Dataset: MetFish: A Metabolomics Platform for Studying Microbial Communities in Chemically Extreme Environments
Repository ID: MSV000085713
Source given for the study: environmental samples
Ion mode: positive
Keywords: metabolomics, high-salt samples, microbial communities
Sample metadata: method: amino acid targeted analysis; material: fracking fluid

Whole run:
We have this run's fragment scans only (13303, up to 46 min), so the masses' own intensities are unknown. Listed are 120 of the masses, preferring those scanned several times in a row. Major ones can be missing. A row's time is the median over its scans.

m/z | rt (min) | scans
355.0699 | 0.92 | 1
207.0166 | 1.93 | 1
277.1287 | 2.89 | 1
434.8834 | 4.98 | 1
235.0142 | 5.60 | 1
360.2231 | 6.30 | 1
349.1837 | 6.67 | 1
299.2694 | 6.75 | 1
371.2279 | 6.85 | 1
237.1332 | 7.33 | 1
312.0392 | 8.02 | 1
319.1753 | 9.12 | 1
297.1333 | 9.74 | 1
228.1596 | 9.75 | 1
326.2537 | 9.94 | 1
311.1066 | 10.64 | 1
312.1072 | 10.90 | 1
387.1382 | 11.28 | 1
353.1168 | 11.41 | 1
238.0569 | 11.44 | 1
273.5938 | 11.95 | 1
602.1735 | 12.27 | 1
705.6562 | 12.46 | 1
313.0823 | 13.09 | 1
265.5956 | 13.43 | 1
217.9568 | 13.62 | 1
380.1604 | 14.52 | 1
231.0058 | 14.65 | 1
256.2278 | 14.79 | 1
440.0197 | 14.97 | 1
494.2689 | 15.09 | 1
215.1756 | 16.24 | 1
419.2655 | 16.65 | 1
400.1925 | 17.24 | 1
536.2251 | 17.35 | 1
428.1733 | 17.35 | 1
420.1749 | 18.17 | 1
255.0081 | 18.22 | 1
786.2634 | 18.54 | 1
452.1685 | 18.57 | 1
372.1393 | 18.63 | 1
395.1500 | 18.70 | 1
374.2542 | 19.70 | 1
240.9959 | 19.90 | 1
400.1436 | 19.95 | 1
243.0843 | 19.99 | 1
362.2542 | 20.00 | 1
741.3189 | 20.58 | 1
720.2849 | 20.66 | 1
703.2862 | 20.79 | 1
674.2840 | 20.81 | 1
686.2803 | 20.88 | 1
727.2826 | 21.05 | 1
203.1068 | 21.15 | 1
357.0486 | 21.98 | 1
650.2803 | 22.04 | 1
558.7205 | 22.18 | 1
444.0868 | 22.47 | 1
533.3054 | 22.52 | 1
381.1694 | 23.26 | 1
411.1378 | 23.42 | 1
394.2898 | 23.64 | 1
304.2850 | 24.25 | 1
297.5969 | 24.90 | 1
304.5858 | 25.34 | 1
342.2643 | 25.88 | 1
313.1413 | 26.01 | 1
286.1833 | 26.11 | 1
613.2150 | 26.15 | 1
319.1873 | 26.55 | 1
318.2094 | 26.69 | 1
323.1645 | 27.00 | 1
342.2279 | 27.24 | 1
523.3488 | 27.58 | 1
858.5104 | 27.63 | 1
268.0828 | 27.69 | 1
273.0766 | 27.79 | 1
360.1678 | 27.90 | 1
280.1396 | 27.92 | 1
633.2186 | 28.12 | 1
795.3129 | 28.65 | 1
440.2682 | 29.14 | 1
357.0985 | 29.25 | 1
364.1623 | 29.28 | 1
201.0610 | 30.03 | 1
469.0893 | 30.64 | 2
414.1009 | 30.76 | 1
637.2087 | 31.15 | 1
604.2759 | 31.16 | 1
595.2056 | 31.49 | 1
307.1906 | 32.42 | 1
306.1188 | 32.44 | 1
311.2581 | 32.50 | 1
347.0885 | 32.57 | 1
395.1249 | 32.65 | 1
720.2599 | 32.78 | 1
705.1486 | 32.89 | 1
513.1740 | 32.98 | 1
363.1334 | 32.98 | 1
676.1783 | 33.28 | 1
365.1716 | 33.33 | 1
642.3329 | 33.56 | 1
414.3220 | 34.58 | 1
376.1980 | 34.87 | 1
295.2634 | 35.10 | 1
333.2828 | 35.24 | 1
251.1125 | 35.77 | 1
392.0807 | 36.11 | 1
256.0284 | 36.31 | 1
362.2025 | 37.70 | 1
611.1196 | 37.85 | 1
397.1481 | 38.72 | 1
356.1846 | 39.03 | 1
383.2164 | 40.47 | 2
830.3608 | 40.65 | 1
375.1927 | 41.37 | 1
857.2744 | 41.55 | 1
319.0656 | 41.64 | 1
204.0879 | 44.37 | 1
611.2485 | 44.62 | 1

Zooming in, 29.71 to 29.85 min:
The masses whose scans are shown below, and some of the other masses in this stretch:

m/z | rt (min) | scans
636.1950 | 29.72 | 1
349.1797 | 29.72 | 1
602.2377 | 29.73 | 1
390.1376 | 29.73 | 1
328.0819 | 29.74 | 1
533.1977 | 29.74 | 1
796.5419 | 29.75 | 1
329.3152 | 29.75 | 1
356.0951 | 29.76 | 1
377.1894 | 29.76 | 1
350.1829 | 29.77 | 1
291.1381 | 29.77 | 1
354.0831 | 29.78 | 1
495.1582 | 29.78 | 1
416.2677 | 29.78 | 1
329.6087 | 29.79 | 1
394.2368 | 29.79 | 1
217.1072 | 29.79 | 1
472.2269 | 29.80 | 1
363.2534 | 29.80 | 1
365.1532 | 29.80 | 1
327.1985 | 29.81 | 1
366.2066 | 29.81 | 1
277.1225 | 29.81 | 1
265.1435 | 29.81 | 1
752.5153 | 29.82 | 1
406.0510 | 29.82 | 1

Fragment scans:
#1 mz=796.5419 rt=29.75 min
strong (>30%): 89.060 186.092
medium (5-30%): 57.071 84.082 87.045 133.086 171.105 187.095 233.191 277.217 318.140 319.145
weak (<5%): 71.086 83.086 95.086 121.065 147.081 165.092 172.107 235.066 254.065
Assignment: By mass alone: 89.060 C4H9O2+, 87.045 C4H7O2+, 84.082 C5H10N+, 57.071 C4H9+.

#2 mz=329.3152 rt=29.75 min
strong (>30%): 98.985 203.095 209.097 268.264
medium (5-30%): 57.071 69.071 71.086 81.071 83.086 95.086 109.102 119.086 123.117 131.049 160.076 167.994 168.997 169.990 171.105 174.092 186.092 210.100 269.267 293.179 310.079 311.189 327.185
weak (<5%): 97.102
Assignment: By mass alone: 123.117 C9H15+, 119.086 C9H11+, 109.102 C8H13+, 95.086 C7H11+, 83.086 C6H11+, 81.071 C6H9+, 71.086 C5H11+, 69.071 C5H9+, 57.071 C4H9+.

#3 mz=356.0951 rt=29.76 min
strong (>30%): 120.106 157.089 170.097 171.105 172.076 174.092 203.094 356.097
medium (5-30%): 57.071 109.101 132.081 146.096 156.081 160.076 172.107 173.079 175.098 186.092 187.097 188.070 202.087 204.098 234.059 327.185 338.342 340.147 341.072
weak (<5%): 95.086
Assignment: Best ion formula, uncertain: C19H18NO4S+. Confidence 0.64.
Candidates for C19H17NO4S [M+H]+, with the chance of each: (4-formylphenyl) 5-(dimethylamino)naphthalene-1-sulfonate, CN(C)c1cccc2c(S(=O)(=O)Oc3ccc(C=O)cc3)cccc12: 0.23; (3-formylphenyl) 5-(dimethylamino)naphthalene-1-sulfonate, CN(C)c1cccc2c(S(=O)(=O)Oc3cccc(C=O)c3)cccc12: 0.15; CN(C)c1cccc2c(S(=O)(=O)Oc3ccccc3C=O)cccc12 (in silico): 0.05; something else: 0.57
Assigned peaks: 57.071 = C4H9+; 132.081 = C9H10N+; 146.096 = C10H12N+; 156.081 = C11H10N+; 157.089 = C11H11N+•; 160.076 = C10H10NO+; 172.076 = C11H10NO+; 186.092 = C12H12NO+; 202.087 = C12H12NO2+; 203.094 = C12H13NO2+•; 234.059 = C12H12NO2S+; 341.072 = C18H15NO4S+•; 356.097 = C19H18NO4S+ precursor

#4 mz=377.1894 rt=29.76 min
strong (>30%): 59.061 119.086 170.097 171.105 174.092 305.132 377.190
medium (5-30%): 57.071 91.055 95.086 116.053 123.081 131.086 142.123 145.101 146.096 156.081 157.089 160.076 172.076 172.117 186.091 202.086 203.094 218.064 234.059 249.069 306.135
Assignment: By mass alone: 156.081 C11H10N+, 131.086 C10H11+, 123.081 C8H11O+, 119.086 C9H11+, 95.086 C7H11+, 91.055 C7H7+, 59.061 C2H7N2+, 57.071 C4H9+.

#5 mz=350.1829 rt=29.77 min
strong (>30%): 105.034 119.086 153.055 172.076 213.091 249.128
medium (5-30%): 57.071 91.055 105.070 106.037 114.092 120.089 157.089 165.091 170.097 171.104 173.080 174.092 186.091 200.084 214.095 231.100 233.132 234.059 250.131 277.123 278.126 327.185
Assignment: By mass alone: 119.086 C9H11+, 114.092 C6H12NO+, 105.070 C8H9+, 91.055 C7H7+, 57.071 C4H9+.

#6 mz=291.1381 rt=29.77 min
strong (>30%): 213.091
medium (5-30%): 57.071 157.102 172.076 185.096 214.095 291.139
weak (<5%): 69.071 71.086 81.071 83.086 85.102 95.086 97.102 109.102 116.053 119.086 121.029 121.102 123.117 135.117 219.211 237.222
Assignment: Best ion formula, uncertain: C20H19O2+. Confidence 0.57.
Assigned peaks: 57.071 = C4H9+; 109.102 = C8H13+; 157.102 = C12H13+; 185.096 = C13H13O+; 213.091 = C14H13O2+; 291.139 = C20H19O2+ precursor

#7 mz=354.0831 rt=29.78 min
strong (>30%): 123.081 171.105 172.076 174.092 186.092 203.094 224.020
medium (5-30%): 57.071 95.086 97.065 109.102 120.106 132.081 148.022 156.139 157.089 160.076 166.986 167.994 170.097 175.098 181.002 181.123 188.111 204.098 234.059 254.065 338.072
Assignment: Candidate ion formulas, none certain: C15H16NO9+, score 0.81; C16H20NO4S2+, score 0.18. Under C15H16NO9+: fragment formulas: 224.020 C9H6NO6+, 186.092 C12H12NO+, 172.076 C11H10NO+, 160.076 C10H10NO+, 132.081 C9H10N+, 123.081 C8H11O+, 97.065 C6H9O+, 95.086 C7H11+, 57.071 C4H9+.

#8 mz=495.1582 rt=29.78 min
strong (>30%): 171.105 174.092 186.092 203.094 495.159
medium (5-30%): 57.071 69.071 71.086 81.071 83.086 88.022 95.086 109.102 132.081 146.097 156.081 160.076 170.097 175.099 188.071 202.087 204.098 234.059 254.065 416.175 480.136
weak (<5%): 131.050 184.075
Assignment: By mass alone: 156.081 C11H10N+, 146.097 C10H12N+, 132.081 C9H10N+, 109.102 C8H13+, 95.086 C7H11+, 83.086 C6H11+, 81.071 C6H9+, 71.086 C5H11+, 69.071 C5H9+, 57.071 C4H9+.

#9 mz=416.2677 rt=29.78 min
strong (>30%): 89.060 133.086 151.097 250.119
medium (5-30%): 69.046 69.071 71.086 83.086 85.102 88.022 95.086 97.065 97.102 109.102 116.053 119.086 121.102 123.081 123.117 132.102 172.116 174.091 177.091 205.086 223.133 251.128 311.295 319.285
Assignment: By mass alone: 123.117 C9H15+, 123.081 C8H11O+, 121.102 C9H13+, 119.086 C9H11+, 109.102 C8H13+, 97.102 C7H13+, 97.065 C6H9O+, 95.086 C7H11+, 89.060 C4H9O2+, 85.102 C6H13+, 83.086 C6H11+, 71.086 C5H11+, 69.071 C5H9+, 69.046 C3H5N2+.

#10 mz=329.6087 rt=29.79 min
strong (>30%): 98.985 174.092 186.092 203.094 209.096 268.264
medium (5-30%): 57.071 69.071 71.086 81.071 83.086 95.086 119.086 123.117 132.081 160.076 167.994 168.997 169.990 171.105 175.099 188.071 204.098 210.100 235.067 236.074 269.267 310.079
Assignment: By mass alone: 123.117 C9H15+, 119.086 C9H11+, 95.086 C7H11+, 83.086 C6H11+, 81.071 C6H9+, 71.086 C5H11+, 69.071 C5H9+, 57.071 C4H9+.

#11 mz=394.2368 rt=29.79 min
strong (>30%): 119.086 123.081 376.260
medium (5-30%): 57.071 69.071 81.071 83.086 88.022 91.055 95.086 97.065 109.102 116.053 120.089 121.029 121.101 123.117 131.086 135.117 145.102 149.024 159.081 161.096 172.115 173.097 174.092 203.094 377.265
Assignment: By mass alone: 145.102 C11H13+, 135.117 C10H15+, 131.086 C10H11+, 123.117 C9H15+, 123.081 C8H11O+, 121.101 C9H13+, 119.086 C9H11+, 109.102 C8H13+, 97.065 C6H9O+, 95.086 C7H11+, 91.055 C7H7+, 83.086 C6H11+, 81.071 C6H9+, 69.071 C5H9+, 57.071 C4H9+.

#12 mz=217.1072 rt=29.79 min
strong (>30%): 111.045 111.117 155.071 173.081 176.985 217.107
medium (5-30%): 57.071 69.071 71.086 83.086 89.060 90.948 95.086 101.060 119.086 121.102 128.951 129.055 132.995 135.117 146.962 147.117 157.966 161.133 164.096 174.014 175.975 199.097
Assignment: Best ion formula, uncertain: C10H17O5+. Confidence 0.71.
Assigned peaks: 57.071 = C4H9+; 69.071 = C5H9+; 71.086 = C5H11+; 83.086 = C6H11+; 89.060 = C4H9O2+; 95.086 = C7H11+; 101.060 = C5H9O2+; 111.045 = C6H7O2+; 111.117 = C8H15+; 119.086 = C9H11+; 121.102 = C9H13+; 129.055 = C6H9O3+; 155.071 = C8H11O3+; 173.081 = C8H13O4+; 199.097 = C10H15O4+; 217.107 = C10H17O5+ precursor

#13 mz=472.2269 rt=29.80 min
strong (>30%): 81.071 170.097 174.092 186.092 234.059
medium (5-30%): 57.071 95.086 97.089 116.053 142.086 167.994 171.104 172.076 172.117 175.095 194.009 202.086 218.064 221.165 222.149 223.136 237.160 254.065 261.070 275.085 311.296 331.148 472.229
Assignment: By mass alone: 95.086 C7H11+, 81.071 C6H9+, 57.071 C4H9+.

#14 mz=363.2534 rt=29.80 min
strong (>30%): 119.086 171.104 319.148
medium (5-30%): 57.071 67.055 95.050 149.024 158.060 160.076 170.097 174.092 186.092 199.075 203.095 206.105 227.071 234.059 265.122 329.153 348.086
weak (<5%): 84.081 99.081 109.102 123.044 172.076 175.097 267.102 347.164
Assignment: Best ion formula, uncertain: C22H35O4+. Much of the strong signal is not assigned to this ion.

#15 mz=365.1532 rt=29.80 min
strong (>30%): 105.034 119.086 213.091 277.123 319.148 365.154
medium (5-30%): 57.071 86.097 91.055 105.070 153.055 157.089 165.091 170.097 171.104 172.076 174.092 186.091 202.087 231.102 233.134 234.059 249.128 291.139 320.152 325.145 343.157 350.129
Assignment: Likely formula C18H24N2O4S ([M+H]+, ion C18H25N2O4S+). Confidence 0.74.
Candidates for C18H24N2O4S [M+H]+, with the chance of each: CC(C)CC(NS(=O)(=O)c1cccc2c(N(C)C)cccc12)C(=O)O: 0.38; CCCCC(NS(=O)(=O)c1cccc2c(N(C)C)cccc12)C(=O)O: 0.16; something else: 0.46
Assigned peaks: 57.071 = C4H9+; 86.097 = C5H12N+; 91.055 = C7H7+; 105.034 = C7H5O+; 105.070 = C8H9+; 119.086 = C9H11+; 153.055 = C8H9O3+; 157.089 = C11H11N+•; 165.091 = C10H13O2+; 172.076 = C11H10NO+; 186.091 = C12H12NO+; 202.087 = C12H12NO2+; 233.134 = C10H21N2O2S+; 234.059 = C12H12NO2S+; 249.128 = C10H21N2O3S+; 277.123 = C11H21N2O4S+; 365.154 = C18H25N2O4S+ precursor

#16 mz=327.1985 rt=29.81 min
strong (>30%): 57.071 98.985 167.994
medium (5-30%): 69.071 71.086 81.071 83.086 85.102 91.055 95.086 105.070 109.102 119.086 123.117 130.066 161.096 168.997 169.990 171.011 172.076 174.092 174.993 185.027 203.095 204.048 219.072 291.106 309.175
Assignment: By mass alone: 123.117 C9H15+, 119.086 C9H11+, 109.102 C8H13+, 105.070 C8H9+, 95.086 C7H11+, 91.055 C7H7+, 85.102 C6H13+, 83.086 C6H11+, 81.071 C6H9+, 71.086 C5H11+, 69.071 C5H9+, 57.071 C4H9+.

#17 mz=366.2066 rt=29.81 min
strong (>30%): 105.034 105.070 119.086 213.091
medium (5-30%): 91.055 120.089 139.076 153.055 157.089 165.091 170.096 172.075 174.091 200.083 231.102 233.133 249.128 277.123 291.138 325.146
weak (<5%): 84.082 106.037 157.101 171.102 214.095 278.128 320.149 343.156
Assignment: Best ion formula, uncertain: C23H28NO3+. Confidence 0.66.
Assigned peaks: 91.055 = C7H7+; 105.034 = C7H5O+; 105.070 = C8H9+; 119.086 = C9H11+; 139.076 = C8H11O2+; 153.055 = C8H9O3+; 157.101 = C12H13+; 165.091 = C10H13O2+; 213.091 = C14H13O2+; 231.102 = C14H15O3+; 233.133 = C18H17+; 249.128 = C18H17O+; 277.123 = C19H17O2+; 291.138 = C20H19O2+

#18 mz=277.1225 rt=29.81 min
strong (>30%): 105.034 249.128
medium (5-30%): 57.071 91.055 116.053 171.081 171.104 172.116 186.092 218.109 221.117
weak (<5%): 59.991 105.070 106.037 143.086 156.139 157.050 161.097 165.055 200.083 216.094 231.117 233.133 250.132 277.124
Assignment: Mass differences fit CO to 249.128. Candidate ion formulas, none certain: C19H17O2+, score 0.86; C11H21N2O4S+, score 0.10. Under C19H17O2+: fragment formulas: 249.128 C18H17O+, 231.117 C18H15+, 171.081 C12H11O+, 105.034 C7H5O+, 91.055 C7H7+, 57.071 C4H9+.

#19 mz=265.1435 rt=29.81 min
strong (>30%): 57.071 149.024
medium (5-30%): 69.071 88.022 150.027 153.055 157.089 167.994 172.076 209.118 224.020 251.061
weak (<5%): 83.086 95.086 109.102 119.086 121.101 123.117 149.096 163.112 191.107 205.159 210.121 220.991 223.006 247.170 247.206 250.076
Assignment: Composition C15H21O4+; not identified further. Confidence 0.98.
Assigned peaks: 57.071 = C4H9+; 69.071 = C5H9+; 149.024 = C8H5O3+; 153.055 = C8H9O3+; 163.112 = C11H15O+; 191.107 = C12H15O2+; 209.118 = C12H17O3+

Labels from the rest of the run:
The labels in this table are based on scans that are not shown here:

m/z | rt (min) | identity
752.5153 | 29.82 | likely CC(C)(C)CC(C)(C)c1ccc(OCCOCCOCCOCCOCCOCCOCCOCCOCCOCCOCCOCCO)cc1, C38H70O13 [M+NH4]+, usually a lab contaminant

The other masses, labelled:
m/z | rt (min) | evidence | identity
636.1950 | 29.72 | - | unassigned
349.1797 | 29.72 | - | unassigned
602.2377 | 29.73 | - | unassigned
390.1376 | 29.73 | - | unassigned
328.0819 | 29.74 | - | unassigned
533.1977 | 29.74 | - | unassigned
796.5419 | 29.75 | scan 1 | unassigned
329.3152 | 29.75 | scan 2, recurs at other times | unassigned (perhaps background, or a peak's tail)
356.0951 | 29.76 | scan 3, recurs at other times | tentatively C19H18NO4S+ (perhaps background, or a peak's tail)
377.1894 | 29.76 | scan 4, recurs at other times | unassigned (perhaps background, or a peak's tail)
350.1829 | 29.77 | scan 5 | unassigned
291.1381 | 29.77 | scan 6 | tentatively C20H19O2+
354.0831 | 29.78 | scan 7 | unassigned
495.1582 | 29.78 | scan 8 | unassigned
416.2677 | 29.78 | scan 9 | unassigned
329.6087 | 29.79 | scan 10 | unassigned
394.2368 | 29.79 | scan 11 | unassigned
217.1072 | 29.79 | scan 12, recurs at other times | tentatively C10H17O5+ (perhaps background, or a peak's tail)
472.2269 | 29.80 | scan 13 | unassigned
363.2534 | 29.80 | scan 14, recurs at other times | tentatively C22H35O4+ (the spectrum may be mixed) (perhaps background, or a peak's tail)
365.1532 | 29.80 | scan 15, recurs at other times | probably C18H24N2O4S [M+H]+ (perhaps background, or a peak's tail)
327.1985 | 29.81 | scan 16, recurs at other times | unassigned (perhaps background, or a peak's tail)
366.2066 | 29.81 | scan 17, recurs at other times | tentatively C23H28NO3+ (perhaps background, or a peak's tail)
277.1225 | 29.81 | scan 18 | unassigned
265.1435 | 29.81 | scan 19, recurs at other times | C15H21O4+ (perhaps background, or a peak's tail)
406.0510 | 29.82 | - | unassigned